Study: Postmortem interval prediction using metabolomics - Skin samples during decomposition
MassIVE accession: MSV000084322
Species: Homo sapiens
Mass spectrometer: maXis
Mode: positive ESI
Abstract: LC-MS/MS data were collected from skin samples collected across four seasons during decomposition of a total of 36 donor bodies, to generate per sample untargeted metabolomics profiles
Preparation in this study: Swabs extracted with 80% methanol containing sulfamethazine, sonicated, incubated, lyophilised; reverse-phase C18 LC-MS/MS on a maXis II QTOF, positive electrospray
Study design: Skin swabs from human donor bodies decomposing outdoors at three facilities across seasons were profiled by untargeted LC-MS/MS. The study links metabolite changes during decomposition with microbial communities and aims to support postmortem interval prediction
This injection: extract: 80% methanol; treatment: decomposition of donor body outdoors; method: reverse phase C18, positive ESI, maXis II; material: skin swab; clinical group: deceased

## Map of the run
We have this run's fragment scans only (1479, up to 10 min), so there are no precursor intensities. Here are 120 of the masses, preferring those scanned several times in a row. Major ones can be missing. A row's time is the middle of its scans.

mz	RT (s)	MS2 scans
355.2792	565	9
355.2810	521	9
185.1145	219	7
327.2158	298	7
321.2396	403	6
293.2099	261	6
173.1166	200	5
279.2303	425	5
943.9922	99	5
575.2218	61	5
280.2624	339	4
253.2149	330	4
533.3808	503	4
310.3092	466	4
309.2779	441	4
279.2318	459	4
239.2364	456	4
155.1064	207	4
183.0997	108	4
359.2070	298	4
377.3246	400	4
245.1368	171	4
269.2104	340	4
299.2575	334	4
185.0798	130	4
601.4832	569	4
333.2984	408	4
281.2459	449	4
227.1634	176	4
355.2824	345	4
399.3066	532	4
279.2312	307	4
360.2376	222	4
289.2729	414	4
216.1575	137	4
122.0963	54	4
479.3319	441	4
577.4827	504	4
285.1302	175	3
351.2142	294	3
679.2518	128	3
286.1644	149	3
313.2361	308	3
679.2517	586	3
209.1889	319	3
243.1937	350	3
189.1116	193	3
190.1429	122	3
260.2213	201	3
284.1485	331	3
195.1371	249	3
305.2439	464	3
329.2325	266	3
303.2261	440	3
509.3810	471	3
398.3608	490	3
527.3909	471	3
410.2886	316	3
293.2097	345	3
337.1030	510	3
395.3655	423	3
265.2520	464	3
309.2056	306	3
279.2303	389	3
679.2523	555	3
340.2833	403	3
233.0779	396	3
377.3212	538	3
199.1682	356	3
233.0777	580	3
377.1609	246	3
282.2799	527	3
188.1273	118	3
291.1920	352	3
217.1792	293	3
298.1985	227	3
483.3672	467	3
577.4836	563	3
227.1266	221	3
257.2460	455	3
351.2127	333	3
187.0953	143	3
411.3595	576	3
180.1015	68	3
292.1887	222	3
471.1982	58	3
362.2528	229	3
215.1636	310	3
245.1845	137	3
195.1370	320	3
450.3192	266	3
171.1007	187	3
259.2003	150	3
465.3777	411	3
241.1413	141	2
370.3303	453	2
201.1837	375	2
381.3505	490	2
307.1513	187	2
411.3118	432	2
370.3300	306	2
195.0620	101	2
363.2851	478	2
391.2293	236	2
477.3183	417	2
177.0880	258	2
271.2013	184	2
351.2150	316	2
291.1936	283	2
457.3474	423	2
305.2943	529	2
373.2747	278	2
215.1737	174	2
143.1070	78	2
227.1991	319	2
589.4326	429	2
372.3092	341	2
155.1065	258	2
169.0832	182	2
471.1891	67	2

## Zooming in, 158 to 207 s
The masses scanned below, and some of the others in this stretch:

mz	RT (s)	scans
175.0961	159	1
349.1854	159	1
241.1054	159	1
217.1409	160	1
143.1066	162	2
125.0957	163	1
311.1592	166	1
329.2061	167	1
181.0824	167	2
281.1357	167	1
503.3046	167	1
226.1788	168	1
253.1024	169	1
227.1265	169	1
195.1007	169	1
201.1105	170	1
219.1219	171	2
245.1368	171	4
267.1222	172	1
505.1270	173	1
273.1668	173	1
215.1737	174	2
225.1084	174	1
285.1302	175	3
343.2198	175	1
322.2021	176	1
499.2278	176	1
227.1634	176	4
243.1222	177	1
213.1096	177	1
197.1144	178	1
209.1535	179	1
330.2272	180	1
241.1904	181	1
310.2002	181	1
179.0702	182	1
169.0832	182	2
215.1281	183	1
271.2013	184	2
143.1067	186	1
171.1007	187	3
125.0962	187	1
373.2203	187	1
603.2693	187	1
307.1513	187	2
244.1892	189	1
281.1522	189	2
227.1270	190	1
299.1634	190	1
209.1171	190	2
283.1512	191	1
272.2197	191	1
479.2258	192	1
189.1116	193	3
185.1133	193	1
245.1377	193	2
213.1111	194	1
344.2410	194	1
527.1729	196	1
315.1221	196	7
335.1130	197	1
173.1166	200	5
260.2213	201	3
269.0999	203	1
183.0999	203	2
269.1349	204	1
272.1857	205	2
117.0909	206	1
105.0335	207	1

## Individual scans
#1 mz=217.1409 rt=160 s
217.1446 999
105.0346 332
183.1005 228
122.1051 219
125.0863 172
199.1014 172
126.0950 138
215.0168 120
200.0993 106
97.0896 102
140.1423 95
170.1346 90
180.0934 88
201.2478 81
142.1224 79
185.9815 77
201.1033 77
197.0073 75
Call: Small ions: 140.1423 C9H18N+.

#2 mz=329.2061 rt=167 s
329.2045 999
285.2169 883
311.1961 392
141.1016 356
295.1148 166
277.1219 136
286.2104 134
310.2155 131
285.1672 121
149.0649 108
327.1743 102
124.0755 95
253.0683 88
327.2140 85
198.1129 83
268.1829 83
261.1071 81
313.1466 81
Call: Tentative formulas, best first: C16H29N2O5+ 0.71. Top candidate: [M+H]+ of C16H28N2O5. Assuming C16H29N2O5+: fragment formulas: 311.1961 C16H27N2O4+, 285.2169 C15H29N2O3+, 285.1672 C15H25O5+, 198.1129 C10H16NO3+, 141.1016 C7H13N2O+, 124.0755 C7H10NO+. Precursor loses H2O to 311.1961, CO2 to 285.2169.

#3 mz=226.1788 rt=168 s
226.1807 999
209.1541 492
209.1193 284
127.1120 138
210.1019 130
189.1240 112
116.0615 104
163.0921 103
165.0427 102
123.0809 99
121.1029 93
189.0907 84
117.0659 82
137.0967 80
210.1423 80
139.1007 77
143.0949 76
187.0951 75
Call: Best ion formula, uncertain: C13H24NO2+.

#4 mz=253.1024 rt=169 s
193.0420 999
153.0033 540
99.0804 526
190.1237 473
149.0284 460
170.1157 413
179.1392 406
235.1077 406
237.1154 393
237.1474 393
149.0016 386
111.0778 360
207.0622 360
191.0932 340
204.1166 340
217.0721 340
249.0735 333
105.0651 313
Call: Precursor loses C2H6O to 207.0622.

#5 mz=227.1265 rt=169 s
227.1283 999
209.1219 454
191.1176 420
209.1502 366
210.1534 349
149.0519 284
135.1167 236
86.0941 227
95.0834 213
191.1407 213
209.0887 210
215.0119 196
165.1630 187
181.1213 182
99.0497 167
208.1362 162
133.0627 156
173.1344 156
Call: The ion is C12H19O4+. This scan alone may not settle the call. Some main peaks are unassigned, so the spectrum may be mixed.

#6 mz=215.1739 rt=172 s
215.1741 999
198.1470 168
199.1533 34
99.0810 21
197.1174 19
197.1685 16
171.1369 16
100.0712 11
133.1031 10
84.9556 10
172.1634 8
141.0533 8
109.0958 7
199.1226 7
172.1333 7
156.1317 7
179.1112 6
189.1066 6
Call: Tentative formulas, best first: C11H23N2O2+ 0.76. Top candidate: [M+H]+ of C11H22N2O2. Assuming C11H23N2O2+: assigned product ions: 198.1470 C11H20NO2+, 172.1333 C9H18NO2+, 171.1369 C10H19O2+, 99.0810 C6H11O+. Precursor loses NH3 to 198.1470.

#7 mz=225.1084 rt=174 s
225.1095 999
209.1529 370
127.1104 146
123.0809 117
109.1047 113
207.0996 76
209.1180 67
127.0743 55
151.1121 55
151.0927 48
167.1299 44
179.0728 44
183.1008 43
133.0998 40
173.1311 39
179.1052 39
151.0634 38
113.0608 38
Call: Precursor loses H2O to 207.0996, CH2O2 to 179.1052.

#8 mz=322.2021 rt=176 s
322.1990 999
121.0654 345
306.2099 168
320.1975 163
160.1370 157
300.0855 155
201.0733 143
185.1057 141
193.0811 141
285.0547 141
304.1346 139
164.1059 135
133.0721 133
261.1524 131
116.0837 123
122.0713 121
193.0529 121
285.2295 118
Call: Best ion formula, uncertain: C18H28NO4+. This scan alone may not settle the call.

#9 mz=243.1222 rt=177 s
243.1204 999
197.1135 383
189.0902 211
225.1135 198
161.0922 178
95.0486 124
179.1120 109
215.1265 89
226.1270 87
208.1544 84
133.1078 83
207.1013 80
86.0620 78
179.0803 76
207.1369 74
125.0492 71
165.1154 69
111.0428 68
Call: Best ion formula, uncertain: C12H19O5+.

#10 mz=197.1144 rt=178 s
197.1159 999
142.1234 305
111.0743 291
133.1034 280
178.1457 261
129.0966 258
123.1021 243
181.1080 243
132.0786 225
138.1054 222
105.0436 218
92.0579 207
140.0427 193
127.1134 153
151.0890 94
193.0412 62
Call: Best ion formula, uncertain: C11H17O3+. This scan alone may not settle the call.

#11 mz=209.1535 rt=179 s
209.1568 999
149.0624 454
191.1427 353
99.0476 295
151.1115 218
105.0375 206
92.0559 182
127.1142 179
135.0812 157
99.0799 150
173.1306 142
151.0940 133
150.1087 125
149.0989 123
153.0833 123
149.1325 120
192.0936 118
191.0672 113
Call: Precursor loses H2O to 191.1427, C2H4O2 to 149.1325.

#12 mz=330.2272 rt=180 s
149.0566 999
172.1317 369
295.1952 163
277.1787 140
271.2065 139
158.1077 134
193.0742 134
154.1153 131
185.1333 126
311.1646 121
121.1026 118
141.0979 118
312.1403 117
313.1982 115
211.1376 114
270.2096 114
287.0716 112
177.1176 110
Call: Precursor loses C2H4O2 to 270.2096. Small ions: 121.1026 C9H13+.

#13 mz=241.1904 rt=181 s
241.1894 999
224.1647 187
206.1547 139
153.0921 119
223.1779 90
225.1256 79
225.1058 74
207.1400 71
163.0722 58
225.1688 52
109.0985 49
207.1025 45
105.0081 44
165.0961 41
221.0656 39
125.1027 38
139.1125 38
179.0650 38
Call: Best ion formula, uncertain: C13H25N2O2+.

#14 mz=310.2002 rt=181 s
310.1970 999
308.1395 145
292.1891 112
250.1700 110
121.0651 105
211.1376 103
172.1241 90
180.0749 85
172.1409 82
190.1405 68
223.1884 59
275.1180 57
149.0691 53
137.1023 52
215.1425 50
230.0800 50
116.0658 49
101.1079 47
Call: Precursor loses H2O to 292.1891. Small ions: 101.1079 C5H13N2+.

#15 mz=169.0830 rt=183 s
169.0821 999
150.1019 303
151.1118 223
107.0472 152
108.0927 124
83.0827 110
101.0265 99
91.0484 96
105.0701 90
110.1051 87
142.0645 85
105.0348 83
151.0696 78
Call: Best ion formula, uncertain: C7H14NaO3+. This scan alone may not settle the call.

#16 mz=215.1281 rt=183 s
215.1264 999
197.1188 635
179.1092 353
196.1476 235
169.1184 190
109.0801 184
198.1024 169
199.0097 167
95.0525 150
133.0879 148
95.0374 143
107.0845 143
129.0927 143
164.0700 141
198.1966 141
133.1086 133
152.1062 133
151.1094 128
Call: The ion is C11H19O4+. This scan alone may not settle the call.

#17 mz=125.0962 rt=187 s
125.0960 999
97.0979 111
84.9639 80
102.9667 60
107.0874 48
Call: Best ion formula, uncertain: C8H13O+. Possibly formed in the source.

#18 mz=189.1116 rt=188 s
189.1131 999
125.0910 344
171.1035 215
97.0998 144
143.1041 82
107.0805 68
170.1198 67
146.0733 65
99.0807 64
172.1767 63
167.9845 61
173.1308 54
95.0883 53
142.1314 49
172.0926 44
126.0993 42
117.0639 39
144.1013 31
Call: [M+H]+ of C9H16O4; best candidate, uncertain: Azelaic acid, O=C(O)CCCCCCCC(=O)O.

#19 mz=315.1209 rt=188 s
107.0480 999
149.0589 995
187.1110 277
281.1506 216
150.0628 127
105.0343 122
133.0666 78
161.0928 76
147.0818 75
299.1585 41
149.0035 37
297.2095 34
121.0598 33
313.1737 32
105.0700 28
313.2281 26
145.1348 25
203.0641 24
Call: Likely Diethylene glycol dibenzoate, O=C(OCCOCCOC(=O)c1ccccc1)c1ccccc1 (C18H18O5, [M+H]+). (p = 0.86). Class: Benzene and substituted derivatives.
Fragment ions: 105.0343 C7H5O+ benzoyl; 107.0480 C7H7O+; 133.0666 C9H9O+; 147.0818 C10H11O+; 149.0589 C9H9O2+; 187.1110 C13H15O+
Structure candidates for C18H18O5 [M+H]+, most likely first: Diethylene glycol dibenzoate, O=C(OCCOCCOC(=O)c1ccccc1)c1ccccc1 (0.86); not listed (0.14)

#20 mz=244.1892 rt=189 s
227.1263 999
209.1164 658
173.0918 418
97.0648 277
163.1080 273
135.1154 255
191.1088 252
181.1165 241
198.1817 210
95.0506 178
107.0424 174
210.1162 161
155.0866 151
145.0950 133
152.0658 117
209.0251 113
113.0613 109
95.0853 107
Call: Best ion formula, uncertain: C13H26NO3+. Some main peaks are unassigned, so the spectrum may be mixed.

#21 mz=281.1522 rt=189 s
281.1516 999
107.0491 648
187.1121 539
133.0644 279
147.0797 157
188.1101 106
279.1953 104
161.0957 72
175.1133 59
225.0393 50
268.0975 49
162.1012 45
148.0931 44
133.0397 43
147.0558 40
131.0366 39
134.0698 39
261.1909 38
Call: Best ion formula, uncertain: C19H21O2+. (p = 0.81).
Fragment ions: 107.0491 C7H7O+; 133.0644 C9H9O+; 147.0797 C10H11O+; 161.0957 C11H13O+; 175.1133 C12H15O+; 187.1121 C13H15O+ (loss of C6H6O); 281.1516 precursor

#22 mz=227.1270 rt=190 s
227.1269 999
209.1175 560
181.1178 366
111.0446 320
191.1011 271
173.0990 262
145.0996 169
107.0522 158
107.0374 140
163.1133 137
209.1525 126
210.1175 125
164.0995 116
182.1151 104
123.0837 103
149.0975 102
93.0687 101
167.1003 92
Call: The ion is C12H19O4+.

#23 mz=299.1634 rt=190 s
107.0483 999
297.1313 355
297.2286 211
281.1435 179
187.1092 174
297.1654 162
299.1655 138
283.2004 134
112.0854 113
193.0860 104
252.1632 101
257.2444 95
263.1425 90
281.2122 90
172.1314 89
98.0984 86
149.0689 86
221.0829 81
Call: The ion is C19H23O3+. Some main peaks are unassigned, so the spectrum may be mixed.

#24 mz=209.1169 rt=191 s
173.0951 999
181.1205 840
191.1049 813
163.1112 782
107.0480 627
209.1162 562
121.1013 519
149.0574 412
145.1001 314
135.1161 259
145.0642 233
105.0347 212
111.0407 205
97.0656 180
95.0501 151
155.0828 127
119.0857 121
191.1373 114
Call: The ion is C12H17O3+. This scan alone may not settle the call. (p = 0.97).
Fragment ions: 95.0501 C6H7O+; 97.0656 C6H9O+; 105.0347 C7H5O+; 107.0480 C7H7O+; 119.0857 C9H11+ (loss of C3H6O3); 121.1013 C9H13+ (loss of C3H4O3); 135.1161 C10H15+ (loss of C2H2O3); 145.0642 C10H9O+; 145.1001 C11H13+ (loss of CH2O2 + H2O); 163.1112 C11H15O+ (loss of CH2O2); 173.0951 C12H13O+ (loss of 2 H2O); 181.1205 C11H17O2+ (loss of CO); 191.1049 C12H15O2+ (loss of H2O); 209.1162 precursor

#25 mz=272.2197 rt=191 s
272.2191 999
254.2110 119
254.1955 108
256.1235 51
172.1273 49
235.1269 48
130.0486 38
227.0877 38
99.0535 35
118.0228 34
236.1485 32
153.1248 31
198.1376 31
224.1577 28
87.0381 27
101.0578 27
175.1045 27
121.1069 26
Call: Best ion formula, uncertain: C15H30NO3+. This scan alone may not settle the call.

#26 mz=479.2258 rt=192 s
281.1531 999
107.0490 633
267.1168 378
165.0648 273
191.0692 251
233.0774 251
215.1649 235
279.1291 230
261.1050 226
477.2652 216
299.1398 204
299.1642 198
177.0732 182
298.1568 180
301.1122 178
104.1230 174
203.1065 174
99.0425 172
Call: Best ion formula, uncertain: C25H35O9+. This scan alone may not settle the call.

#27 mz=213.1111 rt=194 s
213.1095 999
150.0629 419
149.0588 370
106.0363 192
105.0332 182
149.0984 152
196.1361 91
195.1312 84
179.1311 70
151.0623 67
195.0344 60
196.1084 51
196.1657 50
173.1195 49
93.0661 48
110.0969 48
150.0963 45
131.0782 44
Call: Small ions: 110.0969 C7H12N+.

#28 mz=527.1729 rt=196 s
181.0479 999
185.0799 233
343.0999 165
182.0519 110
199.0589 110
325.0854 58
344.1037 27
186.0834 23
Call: Tentatively COc1cc(C(=O)OCC2OC(Oc3cc(OC)c(OC)c(OC)c3)C(O)C(O)C2O)cc(OC)c1O or a related isomer (C24H30O13, [M+H]+). (p = 0.53). Class: Tannins.
Fragment ions: 181.0479 C9H9O4+; 185.0799 C9H13O4+; 199.0589 C9H11O5+; 343.0999 C15H19O9+
Structure candidates for C24H30O13 [M+H]+, most likely first: COc1cc(C(=O)OCC2OC(Oc3cc(OC)c(OC)c(OC)c3)C(O)C(O)C2O)cc(OC)c1O (0.12); COc1cc(OC)c(OC2OC(COC(=O)c3cc(OC)c(O)c(OC)c3)C(O)C(O)C2O)c(OC)c1 (in silico) (0.04); not listed (0.84)

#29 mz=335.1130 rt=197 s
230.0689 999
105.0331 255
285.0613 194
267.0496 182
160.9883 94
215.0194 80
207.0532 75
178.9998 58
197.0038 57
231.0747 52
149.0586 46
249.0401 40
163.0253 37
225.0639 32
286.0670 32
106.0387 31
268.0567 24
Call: Likely metal adduct ion. (p = 0.66)

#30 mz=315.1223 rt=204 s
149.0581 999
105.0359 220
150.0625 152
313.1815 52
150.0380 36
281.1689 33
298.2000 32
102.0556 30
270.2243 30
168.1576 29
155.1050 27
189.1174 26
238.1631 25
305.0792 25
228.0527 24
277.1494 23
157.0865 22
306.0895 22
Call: Likely Diethylene glycol dibenzoate, O=C(OCCOCCOC(=O)c1ccccc1)c1ccccc1 (C18H18O5, [M+H]+). This scan alone may not settle the call. (p = 0.87).
Fragment ions: 149.0581 C9H9O2+
Structure candidates for C18H18O5 [M+H]+, most likely first: Diethylene glycol dibenzoate, O=C(OCCOCCOC(=O)c1ccccc1)c1ccccc1 (0.87); not listed (0.13)

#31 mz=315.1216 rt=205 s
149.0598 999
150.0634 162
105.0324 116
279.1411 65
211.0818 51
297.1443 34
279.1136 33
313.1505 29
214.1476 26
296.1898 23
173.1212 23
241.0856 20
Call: Likely Diethylene glycol dibenzoate, O=C(OCCOCCOC(=O)c1ccccc1)c1ccccc1 (C18H18O5, [M+H]+). This scan alone may not settle the call. (p = 0.87).
Fragment ions: 105.0324 C7H5O+ benzoyl; 149.0598 C9H9O2+
Structure candidates for C18H18O5 [M+H]+, most likely first: Diethylene glycol dibenzoate, O=C(OCCOCCOC(=O)c1ccccc1)c1ccccc1 (0.87); not listed (0.13)

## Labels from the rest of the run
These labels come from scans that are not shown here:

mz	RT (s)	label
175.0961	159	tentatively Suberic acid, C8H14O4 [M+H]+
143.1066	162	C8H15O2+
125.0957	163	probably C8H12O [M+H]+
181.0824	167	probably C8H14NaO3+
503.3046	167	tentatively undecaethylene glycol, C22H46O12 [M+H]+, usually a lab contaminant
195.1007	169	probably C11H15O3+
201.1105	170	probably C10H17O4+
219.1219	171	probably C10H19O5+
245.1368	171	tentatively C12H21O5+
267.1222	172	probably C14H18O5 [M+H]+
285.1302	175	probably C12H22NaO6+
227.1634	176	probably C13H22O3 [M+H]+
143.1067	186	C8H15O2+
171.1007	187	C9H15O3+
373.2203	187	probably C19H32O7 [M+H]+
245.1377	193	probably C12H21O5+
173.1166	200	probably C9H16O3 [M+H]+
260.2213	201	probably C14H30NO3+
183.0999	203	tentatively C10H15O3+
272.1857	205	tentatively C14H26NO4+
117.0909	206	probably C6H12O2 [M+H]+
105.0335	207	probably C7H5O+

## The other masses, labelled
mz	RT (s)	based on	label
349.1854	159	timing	probably [2M+H]+ of the molecule that gives 175.0961 (tentatively Suberic acid)
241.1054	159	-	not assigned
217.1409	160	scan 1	not assigned
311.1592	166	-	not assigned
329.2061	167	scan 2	not assigned
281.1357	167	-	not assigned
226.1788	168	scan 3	tentatively C13H24NO2+
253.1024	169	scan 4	not assigned
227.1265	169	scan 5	probably C12H19O4+ (the spectrum may be mixed)
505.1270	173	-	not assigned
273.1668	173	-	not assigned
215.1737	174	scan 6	not assigned
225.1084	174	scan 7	not assigned
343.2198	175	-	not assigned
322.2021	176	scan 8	tentatively C18H28NO4+
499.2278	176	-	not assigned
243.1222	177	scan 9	tentatively C12H19O5+
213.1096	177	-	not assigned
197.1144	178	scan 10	tentatively C11H17O3+
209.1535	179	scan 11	not assigned
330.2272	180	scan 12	not assigned
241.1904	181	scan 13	tentatively C13H25N2O2+
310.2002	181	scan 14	not assigned
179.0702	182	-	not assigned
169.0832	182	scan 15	tentatively C7H14NaO3+
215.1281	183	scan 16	probably C11H19O4+
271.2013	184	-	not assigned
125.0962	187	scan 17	tentatively C8H13O+
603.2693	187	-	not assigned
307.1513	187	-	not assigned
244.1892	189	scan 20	tentatively C13H26NO3+ (the spectrum may be mixed)
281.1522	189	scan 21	tentatively C19H21O2+
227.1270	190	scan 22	probably C12H19O4+
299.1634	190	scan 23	probably C19H23O3+ (the spectrum may be mixed)
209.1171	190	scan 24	probably C12H17O3+
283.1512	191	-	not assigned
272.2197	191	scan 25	tentatively C15H30NO3+
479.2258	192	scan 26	tentatively C25H35O9+
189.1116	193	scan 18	tentatively Azelaic acid, C9H16O4 [M+H]+
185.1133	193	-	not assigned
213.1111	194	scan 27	not assigned
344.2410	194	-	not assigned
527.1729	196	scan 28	tentatively COc1cc(C(=O)OCC2OC(Oc3cc(OC)c(OC)c(OC)c3)C(O)C(O)C2O)cc(OC)c1O or an isomer, C24H30O13 [M+H]+
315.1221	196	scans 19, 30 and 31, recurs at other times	likely Diethylene glycol dibenzoate, C18H18O5 [M+H]+, usually a lab contaminant (perhaps background, or a peak's tail)
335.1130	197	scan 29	probably a metal adduct ion
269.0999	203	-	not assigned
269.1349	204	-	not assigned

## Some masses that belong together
- At 159 s, 2 masses probably come from one molecule, tentatively Suberic acid (C8H14O4): 175.0961 [M+H]+ and 349.1854 [2M+H]+.